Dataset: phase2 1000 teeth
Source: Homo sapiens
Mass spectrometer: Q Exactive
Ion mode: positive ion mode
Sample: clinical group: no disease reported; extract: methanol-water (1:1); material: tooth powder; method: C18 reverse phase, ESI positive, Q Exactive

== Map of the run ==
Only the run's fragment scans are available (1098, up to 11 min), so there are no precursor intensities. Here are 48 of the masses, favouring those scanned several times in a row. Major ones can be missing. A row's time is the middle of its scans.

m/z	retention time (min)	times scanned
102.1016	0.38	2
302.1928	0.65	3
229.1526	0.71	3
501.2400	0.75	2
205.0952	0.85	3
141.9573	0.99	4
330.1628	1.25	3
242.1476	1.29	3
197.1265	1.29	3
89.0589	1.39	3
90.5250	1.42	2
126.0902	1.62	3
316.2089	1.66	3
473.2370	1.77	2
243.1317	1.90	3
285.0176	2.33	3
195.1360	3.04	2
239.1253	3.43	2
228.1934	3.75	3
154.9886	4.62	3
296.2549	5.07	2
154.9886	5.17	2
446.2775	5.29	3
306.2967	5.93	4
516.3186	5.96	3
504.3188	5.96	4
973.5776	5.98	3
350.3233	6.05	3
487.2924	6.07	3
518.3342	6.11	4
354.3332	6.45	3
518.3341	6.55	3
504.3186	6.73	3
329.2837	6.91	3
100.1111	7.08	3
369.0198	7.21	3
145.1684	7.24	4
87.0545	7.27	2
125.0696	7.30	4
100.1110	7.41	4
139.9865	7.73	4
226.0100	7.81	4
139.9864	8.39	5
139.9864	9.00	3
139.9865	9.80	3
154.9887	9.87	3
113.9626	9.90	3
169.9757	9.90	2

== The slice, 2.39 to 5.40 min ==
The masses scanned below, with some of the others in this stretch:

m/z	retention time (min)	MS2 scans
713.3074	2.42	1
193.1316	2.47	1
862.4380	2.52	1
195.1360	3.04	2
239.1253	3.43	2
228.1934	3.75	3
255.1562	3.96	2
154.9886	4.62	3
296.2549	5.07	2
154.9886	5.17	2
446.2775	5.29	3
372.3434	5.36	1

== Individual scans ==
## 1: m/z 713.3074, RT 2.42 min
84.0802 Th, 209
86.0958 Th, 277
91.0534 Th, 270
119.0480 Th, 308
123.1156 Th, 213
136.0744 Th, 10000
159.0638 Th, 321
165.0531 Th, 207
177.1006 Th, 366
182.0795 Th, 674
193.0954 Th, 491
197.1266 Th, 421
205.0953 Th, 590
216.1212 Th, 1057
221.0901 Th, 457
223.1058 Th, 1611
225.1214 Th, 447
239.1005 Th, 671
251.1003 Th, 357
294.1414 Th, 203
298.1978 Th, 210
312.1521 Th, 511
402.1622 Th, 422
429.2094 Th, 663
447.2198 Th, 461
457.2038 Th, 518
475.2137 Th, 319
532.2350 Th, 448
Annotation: Ion C34H45N6O11+, likely [M+H]+ of C34H44N6O11; structure open.
Peak formulas, by exact mass: 532.2350 C25H34N5O8+ (C9H11NO3 lost); 447.2198 C22H31N4O6+; 429.2094 C22H29N4O5+; 402.1622 C20H24N3O6+; 312.1521 C14H22N3O5+; 239.1005 C11H15N2O4+; 225.1214 C11H17N2O3+; 223.1058 C11H15N2O3+; 221.0901 C11H13N2O3+; 216.1212 C10H18NO4+; 205.0953 C11H13N2O2+; 197.1266 C10H17N2O2+; 193.0954 C10H13N2O2+; 182.0795 C9H12NO3+; 136.0744 C8H10NO+
Possible structures for C34H44N6O11 [M+H]+ (probability): CC(C)CC(NC(=O)C1CCC(=O)N1)C(=O)NC(CO)C(=O)NC(Cc1ccc(O)cc1)C(=O)NCC(=O)NC(Cc1ccc(O)cc1)C(=O)O (in silico), p=0.15; something else, p=0.85

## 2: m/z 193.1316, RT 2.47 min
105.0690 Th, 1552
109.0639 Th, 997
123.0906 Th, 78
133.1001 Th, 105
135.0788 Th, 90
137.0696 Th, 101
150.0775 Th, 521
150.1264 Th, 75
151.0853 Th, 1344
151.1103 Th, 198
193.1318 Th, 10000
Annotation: Ion C11H17N2O+, likely [M+H]+ of C11H16N2O; structure open.
Peak formulas, by exact mass: 193.1318 precursor; 151.1103 C10H15O+ (CH2N2 lost); 151.0853 C8H11N2O+ (C3H6 lost); 150.1264 C10H16N+ (HNCO lost); 150.0775 C8H10N2O+•; 137.0696 C7H9N2O+ (C4H8 lost); 135.0788 C9H11O+ (C2H6N2 lost); 133.1001 C10H13+ (CH4N2O lost); 123.0906 C7H11N2+ (C4H6O lost); 109.0639 C7H9O+ (C4H8N2 lost); 105.0690 C8H9+ (C3H8N2O lost)

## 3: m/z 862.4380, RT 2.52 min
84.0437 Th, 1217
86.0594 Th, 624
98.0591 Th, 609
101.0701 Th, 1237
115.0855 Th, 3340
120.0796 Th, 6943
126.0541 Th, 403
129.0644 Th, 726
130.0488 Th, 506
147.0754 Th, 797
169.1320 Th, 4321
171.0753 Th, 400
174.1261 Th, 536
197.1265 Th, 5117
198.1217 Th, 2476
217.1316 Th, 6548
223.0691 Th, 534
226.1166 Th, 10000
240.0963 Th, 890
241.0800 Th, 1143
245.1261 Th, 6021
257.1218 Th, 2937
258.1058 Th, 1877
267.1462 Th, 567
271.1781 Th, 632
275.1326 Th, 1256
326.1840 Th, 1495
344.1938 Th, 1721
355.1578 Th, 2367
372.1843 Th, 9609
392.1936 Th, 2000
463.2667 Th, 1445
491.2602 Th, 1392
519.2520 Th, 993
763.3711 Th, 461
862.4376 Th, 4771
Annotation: Ion C43H60N9O10+, likely [M+H]+ of C43H59N9O10; structure open.
Peak formulas, by exact mass: 862.4376 precursor; 763.3711 C38H51N8O9+ (C5H9NO lost); 519.2520 C24H35N6O7+; 392.1936 C23H26N3O3+; 372.1843 C15H26N5O6+; 355.1578 C15H23N4O6+; 344.1938 C19H26N3O3+; 326.1840 C19H24N3O2+; 275.1326 C10H19N4O5+; 271.1781 C17H23N2O+; 267.1462 C17H19N2O+; 258.1058 C10H16N3O5+; 257.1218 C10H17N4O4+; 245.1261 C14H17N2O2+; 241.0800 C10H13N2O5+; 226.1166 C10H16N3O3+; 223.0691 C10H11N2O4+; 217.1316 C13H17N2O+; 198.1217 C9H16N3O2+; 197.1265 C10H17N2O2+; 174.1261 C12H16N+; 169.1320 C9H17N2O+; 147.0754 C5H11N2O3+; 130.0488 C5H8NO3+; 129.0644 C5H9N2O2+; 126.0541 C6H8NO2+; 120.0796 C8H10N+; 115.0855 C5H11N2O+; 101.0701 C4H9N2O+; 98.0591 C5H8NO+; 86.0594 C4H8NO+; 84.0437 C4H6NO+
Possible structures for C43H59N9O10 [M+H]+ (probability): CC(C)C(N)C(=O)N1CCCC1C(=O)NC(Cc1ccccc1)C(=O)NC(Cc1ccccc1)C(=O)N1CCCC1C(=O)NC(CCC(N)=O)C(=O)NC(CCC(N)=O)C(=O)O (in silico), p=0.21; something else, p=0.79

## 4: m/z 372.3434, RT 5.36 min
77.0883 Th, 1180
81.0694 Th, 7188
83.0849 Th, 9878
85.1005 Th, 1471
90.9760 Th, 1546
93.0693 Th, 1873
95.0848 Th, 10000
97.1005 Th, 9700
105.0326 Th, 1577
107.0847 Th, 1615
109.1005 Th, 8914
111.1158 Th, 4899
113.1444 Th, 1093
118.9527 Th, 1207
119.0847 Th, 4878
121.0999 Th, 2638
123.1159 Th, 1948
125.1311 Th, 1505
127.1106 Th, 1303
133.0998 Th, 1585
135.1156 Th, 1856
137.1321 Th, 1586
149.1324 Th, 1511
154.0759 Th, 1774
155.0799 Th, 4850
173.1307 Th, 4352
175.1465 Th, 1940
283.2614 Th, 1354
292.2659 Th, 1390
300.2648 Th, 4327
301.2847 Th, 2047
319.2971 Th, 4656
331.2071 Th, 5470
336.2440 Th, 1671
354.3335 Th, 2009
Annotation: Best ion formula, uncertain: C22H46NO3+.
Peak formulas, by exact mass: 354.3335 C22H44NO2+ (H2O lost); 319.2971 C22H39O+ (2 H2O + NH3 lost); 283.2614 C18H35O2+ (C4H11NO lost); 175.1465 C13H19+; 173.1307 C13H17+; 137.1321 C10H17+; 135.1156 C10H15+; 133.0998 C10H13+; 127.1106 C8H15O+; 125.1311 C9H17+; 123.1159 C9H15+; 121.0999 C9H13+; 119.0847 C9H11+; 111.1158 C8H15+; 109.1005 C8H13+; 107.0847 C8H11+; 97.1005 C7H13+; 95.0848 C7H11+; 93.0693 C7H9+; 85.1005 C6H13+; 83.0849 C6H11+; 81.0694 C6H9+

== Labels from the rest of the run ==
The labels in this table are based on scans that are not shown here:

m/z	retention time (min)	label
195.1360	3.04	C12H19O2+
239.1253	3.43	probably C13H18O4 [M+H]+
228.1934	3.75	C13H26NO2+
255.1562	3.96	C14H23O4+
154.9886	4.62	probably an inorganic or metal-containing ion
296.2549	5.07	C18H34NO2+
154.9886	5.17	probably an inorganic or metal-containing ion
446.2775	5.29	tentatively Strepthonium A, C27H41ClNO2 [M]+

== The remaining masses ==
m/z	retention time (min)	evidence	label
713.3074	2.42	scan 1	probably C34H44N6O11 [M+H]+
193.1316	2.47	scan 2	probably C11H16N2O [M+H]+
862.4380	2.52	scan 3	probably C43H59N9O10 [M+H]+
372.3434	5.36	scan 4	tentatively C22H46NO3+